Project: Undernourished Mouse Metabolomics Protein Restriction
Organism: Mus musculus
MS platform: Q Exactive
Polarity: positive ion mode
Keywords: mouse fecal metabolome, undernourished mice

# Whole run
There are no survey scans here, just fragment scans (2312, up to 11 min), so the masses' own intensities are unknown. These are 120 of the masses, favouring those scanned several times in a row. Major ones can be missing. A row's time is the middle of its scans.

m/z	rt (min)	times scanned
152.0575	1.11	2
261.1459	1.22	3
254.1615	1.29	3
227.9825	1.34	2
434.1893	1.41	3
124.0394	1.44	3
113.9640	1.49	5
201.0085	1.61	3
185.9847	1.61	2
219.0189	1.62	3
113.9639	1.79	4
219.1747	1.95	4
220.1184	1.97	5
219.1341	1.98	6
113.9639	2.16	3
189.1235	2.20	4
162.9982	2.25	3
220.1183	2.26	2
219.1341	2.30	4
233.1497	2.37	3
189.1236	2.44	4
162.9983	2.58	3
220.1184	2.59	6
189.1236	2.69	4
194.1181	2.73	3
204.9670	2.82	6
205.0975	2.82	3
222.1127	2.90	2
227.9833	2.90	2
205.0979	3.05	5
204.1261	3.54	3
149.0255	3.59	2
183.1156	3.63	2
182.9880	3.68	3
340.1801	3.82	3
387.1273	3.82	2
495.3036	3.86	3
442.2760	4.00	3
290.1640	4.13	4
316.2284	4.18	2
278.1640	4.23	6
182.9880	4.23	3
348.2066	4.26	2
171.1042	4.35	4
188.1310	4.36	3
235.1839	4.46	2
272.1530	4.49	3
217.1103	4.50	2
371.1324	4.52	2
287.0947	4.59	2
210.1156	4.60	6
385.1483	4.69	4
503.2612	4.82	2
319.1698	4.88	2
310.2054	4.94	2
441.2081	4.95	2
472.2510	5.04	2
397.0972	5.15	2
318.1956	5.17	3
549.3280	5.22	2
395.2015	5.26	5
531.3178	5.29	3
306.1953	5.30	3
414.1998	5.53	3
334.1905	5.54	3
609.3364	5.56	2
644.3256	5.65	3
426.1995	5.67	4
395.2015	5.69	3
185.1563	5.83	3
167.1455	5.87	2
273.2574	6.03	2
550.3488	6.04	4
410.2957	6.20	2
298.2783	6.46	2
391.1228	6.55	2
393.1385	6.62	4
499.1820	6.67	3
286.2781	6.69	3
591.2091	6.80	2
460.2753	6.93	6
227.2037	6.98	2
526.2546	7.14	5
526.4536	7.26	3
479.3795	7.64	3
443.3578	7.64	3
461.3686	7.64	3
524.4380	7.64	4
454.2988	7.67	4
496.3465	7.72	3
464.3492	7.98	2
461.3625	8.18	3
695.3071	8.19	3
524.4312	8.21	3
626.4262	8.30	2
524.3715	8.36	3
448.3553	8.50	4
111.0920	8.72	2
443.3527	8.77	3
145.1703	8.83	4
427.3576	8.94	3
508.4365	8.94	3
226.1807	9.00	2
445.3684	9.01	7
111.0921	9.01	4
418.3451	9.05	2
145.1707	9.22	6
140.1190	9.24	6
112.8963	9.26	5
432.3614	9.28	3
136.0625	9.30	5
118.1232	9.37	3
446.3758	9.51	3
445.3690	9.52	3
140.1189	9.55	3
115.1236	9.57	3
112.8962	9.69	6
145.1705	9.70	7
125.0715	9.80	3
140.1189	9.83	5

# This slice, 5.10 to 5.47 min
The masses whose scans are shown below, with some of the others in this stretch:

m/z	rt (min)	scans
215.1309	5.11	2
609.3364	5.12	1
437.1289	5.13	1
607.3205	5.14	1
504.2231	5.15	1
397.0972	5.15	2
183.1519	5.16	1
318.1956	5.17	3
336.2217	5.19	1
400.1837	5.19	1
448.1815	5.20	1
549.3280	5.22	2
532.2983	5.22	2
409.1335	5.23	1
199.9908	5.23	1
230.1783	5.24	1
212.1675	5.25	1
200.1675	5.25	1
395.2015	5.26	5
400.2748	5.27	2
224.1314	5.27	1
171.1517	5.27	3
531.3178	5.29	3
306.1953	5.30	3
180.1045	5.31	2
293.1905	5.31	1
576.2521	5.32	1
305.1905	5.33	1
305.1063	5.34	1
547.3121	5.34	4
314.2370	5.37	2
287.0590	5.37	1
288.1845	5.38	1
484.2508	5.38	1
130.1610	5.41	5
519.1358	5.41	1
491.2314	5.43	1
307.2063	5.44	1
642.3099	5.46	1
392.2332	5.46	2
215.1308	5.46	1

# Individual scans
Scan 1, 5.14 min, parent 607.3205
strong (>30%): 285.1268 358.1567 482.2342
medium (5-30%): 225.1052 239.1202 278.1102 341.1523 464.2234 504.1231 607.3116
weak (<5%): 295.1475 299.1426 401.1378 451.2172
Ion formula probably C33H43N4O7+. A better scan would help confirm this.
Peaks:
- 225.1052 C14H13N2O+
- 239.1202 C15H15N2O+
- 358.1567 C22H20N3O2+
- 607.3116 C33H43N4O7+ (precursor)

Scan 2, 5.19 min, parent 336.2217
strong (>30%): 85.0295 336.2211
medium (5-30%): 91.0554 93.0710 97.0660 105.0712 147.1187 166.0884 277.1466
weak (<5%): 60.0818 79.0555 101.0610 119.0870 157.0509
Ion formula probably C19H30NO4+. A better scan would help confirm this.
Peaks:
- 60.0818 C3H10N+
- 79.0555 C6H7+
- 85.0295 C4H5O2+
- 91.0554 C7H7+
- 93.0710 C7H9+
- 97.0660 C6H9O+
- 101.0610 C5H9O2+
- 105.0712 C8H9+
- 119.0870 C9H11+
- 147.1187 C11H15+
- 157.0509 C7H9O4+
- 166.0884 C9H12NO2+
- 277.1466 C16H21O4+
- 336.2211 C19H30NO4+ (precursor)

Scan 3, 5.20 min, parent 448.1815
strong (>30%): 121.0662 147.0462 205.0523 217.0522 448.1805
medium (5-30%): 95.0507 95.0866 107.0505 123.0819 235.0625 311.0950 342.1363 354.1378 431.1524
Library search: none. Tentative formulas, best first: C23H30NO6S+, score 0.28. Mass differences fit NH3 to 431.1524. Fragments with one fitting formula: 95.0866 C7H11+.

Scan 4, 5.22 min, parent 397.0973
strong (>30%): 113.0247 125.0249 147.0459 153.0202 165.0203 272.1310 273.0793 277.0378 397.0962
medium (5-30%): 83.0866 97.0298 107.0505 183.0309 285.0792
Likely formula C21H16O8 ([M+H]+, ion C21H17O8+). A better scan would help confirm this.
Peaks:
- 97.0298 C5H5O2+
- 107.0505 C7H7O+
- 113.0247 C5H5O3+
- 125.0249 C6H5O3+
- 147.0459 C9H7O2+
- 153.0202 C7H5O4+
- 165.0203 C8H5O4+
- 183.0309 C8H7O5+
- 273.0793 C15H13O5+
- 277.0378 C13H9O7+
- 285.0792 C16H13O5+
- 397.0962 C21H17O8+ (precursor)

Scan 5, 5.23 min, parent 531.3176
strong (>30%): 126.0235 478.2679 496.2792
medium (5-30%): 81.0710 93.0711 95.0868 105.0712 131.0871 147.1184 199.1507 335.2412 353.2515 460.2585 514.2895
Ion formula probably C26H47N2O7S+.
Peaks:
- 81.0710 C6H9+
- 93.0711 C7H9+
- 95.0868 C7H11+
- 105.0712 C8H9+
- 126.0235 C2H8NO3S+
- 131.0871 C10H11+
- 147.1184 C11H15+
- 478.2679 C26H40NO5S+
- 496.2792 C26H42NO6S+
- 514.2895 C26H44NO7S+
Possible structures for C26H43NO7S [M+NH4]+ (probability):
- CC(CCC(=O)NCCS(=O)(=O)O)C1CCC2C3C(=O)C(O)C4CC(O)CCC4(C)C3CCC12C (in silico), p=0.14
- not listed, p=0.86

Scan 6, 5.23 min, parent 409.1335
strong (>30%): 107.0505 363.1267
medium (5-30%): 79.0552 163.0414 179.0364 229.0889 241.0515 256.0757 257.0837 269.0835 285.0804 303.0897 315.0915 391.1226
Likely formula C23H20O7 ([M+H]+, ion C23H21O7+). A better scan would help confirm this.
Peaks:
- 79.0552 C6H7+
- 107.0505 C7H7O+
- 229.0889 C14H13O3+
- 241.0515 C14H9O4+
- 257.0837 C15H13O4+
- 269.0835 C16H13O4+
- 303.0897 C16H15O6+
- 363.1267 C22H19O5+
- 391.1226 C23H19O6+

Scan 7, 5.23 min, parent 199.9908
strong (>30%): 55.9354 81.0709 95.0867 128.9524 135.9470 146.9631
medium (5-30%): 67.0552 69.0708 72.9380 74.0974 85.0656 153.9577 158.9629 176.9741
Likely iron adduct ion: FeC5H8N2O3+.

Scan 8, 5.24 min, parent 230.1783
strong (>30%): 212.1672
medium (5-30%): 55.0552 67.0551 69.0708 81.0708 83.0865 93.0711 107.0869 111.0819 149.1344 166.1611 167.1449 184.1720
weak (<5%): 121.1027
Likely formula C12H23NO3 ([M+H]+, ion C12H24NO3+). A better scan would help confirm this.
Peaks:
- 55.0552 C4H7+
- 67.0551 C5H7+
- 69.0708 C5H9+
- 81.0708 C6H9+
- 83.0865 C6H11+
- 93.0711 C7H9+
- 107.0869 C8H11+
- 111.0819 C7H11O+
- 121.1027 C9H13+
- 149.1344 C11H17+
- 166.1611 C11H20N+
- 167.1449 C11H19O+
- 184.1720 C11H22NO+
- 212.1672 C12H22NO2+

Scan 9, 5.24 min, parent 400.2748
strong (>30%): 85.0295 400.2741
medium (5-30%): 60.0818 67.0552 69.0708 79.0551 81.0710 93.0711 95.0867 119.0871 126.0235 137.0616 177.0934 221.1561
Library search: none. Formula: undetermined. Fragments with one fitting formula: 95.0867 C7H11+, 93.0711 C7H9+, 85.0295 C4H5O2+, 81.0710 C6H9+, 79.0551 C6H7+, 69.0708 C5H9+, 67.0552 C5H7+, 60.0818 C3H10N+. Commonly read as 85.0295 (the acylcarnitine marker), though other structures fit.

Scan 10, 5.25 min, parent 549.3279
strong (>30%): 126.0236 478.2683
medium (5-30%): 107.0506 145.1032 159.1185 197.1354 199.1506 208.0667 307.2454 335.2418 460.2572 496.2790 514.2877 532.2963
Likely formula C26H45NO8S ([M+NH4]+, ion C26H49N2O8S+).
Peaks:
- 107.0506 C7H7O+
- 126.0236 C2H8NO3S+
- 197.1354 C12H21S+
- 460.2572 C26H38NO4S+
- 478.2683 C26H40NO5S+
- 496.2790 C26H42NO6S+
- 514.2877 C26H44NO7S+
- 532.2963 C26H46NO8S+
Possible structures for C26H45NO8S [M+NH4]+ (probability):
- CC(CCC(=O)NCCS(=O)(=O)O)C1CCC2(O)C3C(O)CC4CC(O)CC(O)C4(C)C3CCC12C, p=0.07
- CC(CCC(=O)NCCS(=O)(=O)O)C1CCC2C3C(O)CC4C(O)C(O)CCC4(C)C3CC(O)C12C, p=0.04
- not listed, p=0.89

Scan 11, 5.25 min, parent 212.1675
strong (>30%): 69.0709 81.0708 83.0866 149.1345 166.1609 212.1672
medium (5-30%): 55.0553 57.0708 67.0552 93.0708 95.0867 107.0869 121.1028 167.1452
Elutes with scan 8, and the two masses fit one molecule, C12H23NO3, as [M+H]+ there and [M+H-H2O]+ here. So this ion is probably C12H22NO2+.
Peaks:
- 55.0553 C4H7+
- 57.0708 C4H9+
- 67.0552 C5H7+
- 69.0709 C5H9+
- 81.0708 C6H9+
- 83.0866 C6H11+
- 93.0708 C7H9+
- 95.0867 C7H11+
- 107.0869 C8H11+
- 121.1028 C9H13+
- 149.1345 C11H17+
- 166.1609 C11H20N+
- 167.1452 C11H19O+
- 212.1672 C12H22NO2+ (precursor)
Possible structures (probability):
- azacyclotridecane-2,13-dione, O=C1CCCCCCCCCCC(=O)N1 as [M+H]+, p=0.11
- 12-amino-12-oxododecanoic acid, NC(=O)CCCCCCCCCCC(=O)O as [M+H-H2O]+ (in silico), p=0.07
- not listed, p=0.82

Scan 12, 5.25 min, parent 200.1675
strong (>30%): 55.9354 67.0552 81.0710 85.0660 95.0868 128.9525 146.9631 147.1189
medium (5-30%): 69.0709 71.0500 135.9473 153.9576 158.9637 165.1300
Ion formula probably C11H22NO2+. A better scan would help confirm this.
Peaks:
- 67.0552 C5H7+
- 69.0709 C5H9+
- 71.0500 C4H7O+
- 81.0710 C6H9+
- 85.0660 C5H9O+
- 95.0868 C7H11+
- 147.1189 C11H15+

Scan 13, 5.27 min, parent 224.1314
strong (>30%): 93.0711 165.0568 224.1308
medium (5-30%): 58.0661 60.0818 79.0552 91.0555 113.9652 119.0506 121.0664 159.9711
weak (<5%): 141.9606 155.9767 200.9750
Composition C12H18NO3+; not identified further. A better scan would help confirm this.
Peaks:
- 58.0661 C3H8N+
- 60.0818 C3H10N+
- 79.0552 C6H7+
- 91.0555 C7H7+
- 93.0711 C7H9+
- 119.0506 C8H7O+
- 121.0664 C8H9O+
- 165.0568 C9H9O3+
- 224.1308 C12H18NO3+ (precursor)

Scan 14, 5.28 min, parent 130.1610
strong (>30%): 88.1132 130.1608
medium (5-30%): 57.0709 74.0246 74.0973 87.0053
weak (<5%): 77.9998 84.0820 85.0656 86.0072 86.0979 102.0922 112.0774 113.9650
Composition C8H20N+; not identified further. Class: Organonitrogen compounds. A better scan would help confirm this.
Peaks:
- 57.0709 C4H9+
- 74.0973 C4H12N+
- 86.0979 C5H12N+
- 88.1132 C5H14N+
- 130.1608 C8H20N+ (precursor)

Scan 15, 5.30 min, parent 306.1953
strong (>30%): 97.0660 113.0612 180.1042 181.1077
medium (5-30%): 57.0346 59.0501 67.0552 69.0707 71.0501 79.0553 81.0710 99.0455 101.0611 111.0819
Ion formula probably C14H28NO6+. A better scan would help confirm this.
Peaks:
- 57.0346 C3H5O+
- 59.0501 C3H7O+
- 67.0552 C5H7+
- 69.0707 C5H9+
- 71.0501 C4H7O+
- 79.0553 C6H7+
- 81.0710 C6H9+
- 97.0660 C6H9O+
- 99.0455 C5H7O2+
- 101.0611 C5H9O2+
- 111.0819 C7H11O+
- 113.0612 C6H9O2+
- 181.1077 C7H17O5+

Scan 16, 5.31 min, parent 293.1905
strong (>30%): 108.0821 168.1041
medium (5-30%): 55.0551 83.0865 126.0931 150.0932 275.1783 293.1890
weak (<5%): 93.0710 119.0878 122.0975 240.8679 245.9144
Ion formula probably C16H25N2O3+. A better scan would help confirm this.
Peaks:
- 55.0551 C4H7+
- 83.0865 C6H11+
- 108.0821 C7H10N+
- 126.0931 C7H12NO+
- 150.0932 C9H12NO+
- 275.1783 C16H23N2O2+
- 293.1890 C16H25N2O3+ (precursor)

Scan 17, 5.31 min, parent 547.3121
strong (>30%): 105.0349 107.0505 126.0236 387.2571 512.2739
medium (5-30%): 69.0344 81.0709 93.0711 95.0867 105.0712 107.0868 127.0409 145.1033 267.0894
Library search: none. Formula: undetermined. Mass differences fit H2O + NH3 to 512.2739. Fragments with one fitting formula: 107.0868 C8H11+, 95.0867 C7H11+, 93.0711 C7H9+, 81.0709 C6H9+.

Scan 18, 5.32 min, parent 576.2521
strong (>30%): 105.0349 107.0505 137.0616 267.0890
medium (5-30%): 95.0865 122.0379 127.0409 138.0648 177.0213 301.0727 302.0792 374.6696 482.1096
Ion formula probably C29H38NO11+.
Peaks:
- 95.0865 C7H11+
- 105.0349 C7H5O+
- 107.0505 C7H7O+
- 127.0409 C6H7O3+
- 137.0616 C8H9O2+
- 301.0727 C16H13O6+

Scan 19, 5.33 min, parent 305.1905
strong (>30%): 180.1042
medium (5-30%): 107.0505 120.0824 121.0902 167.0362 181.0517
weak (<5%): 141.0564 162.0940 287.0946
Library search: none. Tentative formulas, best first: C14H29N2O3S+, score 0.19.

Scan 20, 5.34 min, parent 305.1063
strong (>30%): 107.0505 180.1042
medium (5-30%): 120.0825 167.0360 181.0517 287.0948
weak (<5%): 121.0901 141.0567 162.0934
Formula C16H17ClN2O2 ([M+H]+), rings plus double bonds: 9. No structure assigned.
Peaks:
- 107.0505 C7H7O+
- 120.0825 C8H10N+
- 167.0360 C8H8ClN2+
- 180.1042 C10H14NO2+
- 181.0517 C9H10ClN2+
- 287.0948 C16H16ClN2O+

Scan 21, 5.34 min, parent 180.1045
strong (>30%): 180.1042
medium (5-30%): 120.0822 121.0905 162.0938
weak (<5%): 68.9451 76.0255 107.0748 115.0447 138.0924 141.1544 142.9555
Likely formula C10H13NO2 ([M+H]+, ion C10H14NO2+). Class: Pyridines and derivatives.
Peaks:
- 120.0822 C8H10N+
- 138.0924 C8H12NO+
- 180.1042 C10H14NO2+ (precursor)

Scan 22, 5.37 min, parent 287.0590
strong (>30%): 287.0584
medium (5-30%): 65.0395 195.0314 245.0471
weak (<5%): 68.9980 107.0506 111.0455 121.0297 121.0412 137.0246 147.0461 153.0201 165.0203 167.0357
Ion formula probably C15H11O6+. A better scan would help confirm this.
Peaks:
- 65.0395 C5H5+
- 68.9980 C3HO2+
- 107.0506 C7H7O+
- 121.0297 C7H5O2+
- 137.0246 C7H5O3+
- 147.0461 C9H7O2+
- 153.0201 C7H5O4+
- 165.0203 C8H5O4+
- 167.0357 C8H7O4+
- 245.0471 C13H9O5+
- 287.0584 C15H11O6+ (precursor)

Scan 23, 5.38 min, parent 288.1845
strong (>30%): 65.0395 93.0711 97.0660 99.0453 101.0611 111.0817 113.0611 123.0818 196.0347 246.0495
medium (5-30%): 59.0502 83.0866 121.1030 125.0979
Composition C14H26NO5+; not identified further.
Peaks:
- 59.0502 C3H7O+
- 65.0395 C5H5+
- 83.0866 C6H11+
- 93.0711 C7H9+
- 97.0660 C6H9O+
- 99.0453 C5H7O2+
- 101.0611 C5H9O2+
- 111.0817 C7H11O+
- 113.0611 C6H9O2+
- 121.1030 C9H13+
- 123.0818 C8H11O+
- 125.0979 C8H13O+

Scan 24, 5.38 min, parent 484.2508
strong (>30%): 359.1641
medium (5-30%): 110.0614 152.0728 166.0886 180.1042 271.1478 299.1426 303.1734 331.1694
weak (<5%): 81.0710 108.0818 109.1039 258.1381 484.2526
Likely formula C26H33N3O6 ([M+H]+, ion C26H34N3O6+). A better scan would help confirm this.
Peaks:
- 81.0710 C6H9+
- 108.0818 C7H10N+
- 110.0614 C6H8NO+
- 180.1042 C10H14NO2+
- 271.1478 C21H19+
- 299.1426 C17H19N2O3+

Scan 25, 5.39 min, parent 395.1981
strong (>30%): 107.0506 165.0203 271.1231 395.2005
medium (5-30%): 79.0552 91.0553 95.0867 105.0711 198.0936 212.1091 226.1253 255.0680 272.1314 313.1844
Likely formula C23H26N2O4 ([M+H]+, ion C23H27N2O4+). A better scan would help confirm this.
Peaks:
- 79.0552 C6H7+
- 91.0553 C7H7+
- 95.0867 C7H11+
- 105.0711 C8H9+
- 107.0506 C7H7O+
- 198.0936 C13H12NO+
- 212.1091 C14H14NO+
- 226.1253 C15H16NO+
- 255.0680 C15H11O4+
- 395.2005 C23H27N2O4+ (precursor)

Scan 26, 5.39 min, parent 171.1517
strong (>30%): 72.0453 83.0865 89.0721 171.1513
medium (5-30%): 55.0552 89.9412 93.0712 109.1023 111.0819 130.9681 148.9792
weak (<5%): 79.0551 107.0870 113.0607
Ion formula probably C9H19N2O+. A better scan would help confirm this.
Peaks:
- 55.0552 C4H7+
- 72.0453 C3H6NO+
- 83.0865 C6H11+
- 89.0721 C3H9N2O+
- 93.0712 C7H9+
- 107.0870 C8H11+
- 109.1023 C8H13+
- 111.0819 C7H11O+
- 171.1513 C9H19N2O+ (precursor)
Possible structures for C9H18N2O [M+H]+ (probability):
- 3-Cyclohexyl-1,1-dimethylurea, CN(C)C(=O)NC1CCCCC1, p=0.36
- not listed, p=0.64

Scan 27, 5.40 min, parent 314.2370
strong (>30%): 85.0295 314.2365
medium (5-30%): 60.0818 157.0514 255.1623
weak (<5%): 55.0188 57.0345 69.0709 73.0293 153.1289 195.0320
Ion formula probably C17H32NO4+. A better scan would help confirm this.
Peaks:
- 60.0818 C3H10N+
- 69.0709 C5H9+
- 73.0293 C3H5O2+
- 85.0295 C4H5O2+
- 157.0514 C7H9O4+
- 255.1623 C14H23O4+
- 314.2365 C17H32NO4+ (precursor)

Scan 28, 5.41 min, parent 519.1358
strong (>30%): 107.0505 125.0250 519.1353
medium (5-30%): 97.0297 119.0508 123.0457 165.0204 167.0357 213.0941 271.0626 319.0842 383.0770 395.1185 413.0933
Likely calcium adduct ion: CaC18H29N3O12+.

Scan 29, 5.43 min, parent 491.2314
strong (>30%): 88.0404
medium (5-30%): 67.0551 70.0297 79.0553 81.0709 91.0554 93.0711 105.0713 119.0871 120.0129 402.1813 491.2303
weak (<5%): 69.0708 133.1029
Likely formula C22H38N2O6S2 ([M+H]+, ion C22H39N2O6S2+).
Peaks:
- 67.0551 C5H7+
- 69.0708 C5H9+
- 70.0297 C3H4NO+
- 79.0553 C6H7+
- 81.0709 C6H9+
- 88.0404 C3H6NO2+
- 91.0554 C7H7+
- 93.0711 C7H9+
- 105.0713 C8H9+
- 120.0129 C3H6NO2S+
- 491.2303 C22H39N2O6S2+ (precursor)

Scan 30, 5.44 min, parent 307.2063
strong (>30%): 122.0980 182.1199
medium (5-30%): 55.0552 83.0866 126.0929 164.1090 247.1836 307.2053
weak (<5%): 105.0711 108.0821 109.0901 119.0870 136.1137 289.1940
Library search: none. Formula: undetermined. Mass differences fit C2H4O2 to 247.1836. Fragments with one fitting formula: 122.0980 C8H12N+, 83.0866 C6H11+, 55.0552 C4H7+.

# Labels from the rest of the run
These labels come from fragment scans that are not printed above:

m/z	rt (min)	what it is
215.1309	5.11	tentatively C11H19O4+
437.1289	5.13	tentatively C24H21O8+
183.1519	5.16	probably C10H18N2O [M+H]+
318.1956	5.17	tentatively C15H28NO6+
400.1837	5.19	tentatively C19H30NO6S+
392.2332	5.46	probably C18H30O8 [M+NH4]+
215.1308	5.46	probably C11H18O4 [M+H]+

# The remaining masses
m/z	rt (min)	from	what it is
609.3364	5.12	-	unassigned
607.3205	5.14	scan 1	tentatively C33H43N4O7+
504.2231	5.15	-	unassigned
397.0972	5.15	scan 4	probably C21H16O8 [M+H]+
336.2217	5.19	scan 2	tentatively C19H30NO4+
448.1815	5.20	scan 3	unassigned
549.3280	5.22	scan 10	probably C26H45NO8S [M+NH4]+
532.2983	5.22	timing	probably [M+H]+ of the molecule that gives 549.3280 (C26H45NO8S)
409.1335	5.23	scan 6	probably C23H20O7 [M+H]+
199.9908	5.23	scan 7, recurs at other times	probably an iron adduct ion (perhaps background, or a peak's tail)
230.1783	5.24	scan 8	probably C12H23NO3 [M+H]+
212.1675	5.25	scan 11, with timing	probably [M+H-H2O]+ of the molecule that gives 230.1783 (C12H23NO3)
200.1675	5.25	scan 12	tentatively C11H22NO2+
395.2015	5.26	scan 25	probably C23H26N2O4 [M+H]+
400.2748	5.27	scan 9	unassigned
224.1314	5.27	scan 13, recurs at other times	probably C12H18NO3+ (perhaps background, or a peak's tail)
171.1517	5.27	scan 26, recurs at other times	tentatively C9H19N2O+ (perhaps background, or a peak's tail)
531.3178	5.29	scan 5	tentatively C26H47N2O7S+
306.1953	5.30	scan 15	tentatively C14H28NO6+
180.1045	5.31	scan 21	probably C10H13NO2 [M+H]+
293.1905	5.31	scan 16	tentatively C16H25N2O3+
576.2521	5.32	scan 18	tentatively C29H38NO11+
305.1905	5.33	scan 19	unassigned
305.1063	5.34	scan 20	probably C16H17ClN2O2 [M+H]+
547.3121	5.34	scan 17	unassigned
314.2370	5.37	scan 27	tentatively C17H32NO4+
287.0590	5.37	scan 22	tentatively C15H11O6+
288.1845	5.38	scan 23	C14H26NO5+
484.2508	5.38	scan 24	probably C26H33N3O6 [M+H]+
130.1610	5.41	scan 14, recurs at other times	probably C8H20N+ (perhaps background, or a peak's tail)
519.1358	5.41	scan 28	probably a calcium adduct ion
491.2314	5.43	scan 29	probably C22H38N2O6S2 [M+H]+
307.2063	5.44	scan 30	unassigned
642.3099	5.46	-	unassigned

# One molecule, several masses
- At 5.22 min, 2 masses probably come from one molecule, C26H45NO8S: 549.3280 [M+NH4]+ and 532.2983 [M+H]+.
- At 5.24 min, 2 masses probably come from one molecule, C12H23NO3: 230.1783 [M+H]+ and 212.1675 [M+H-H2O]+.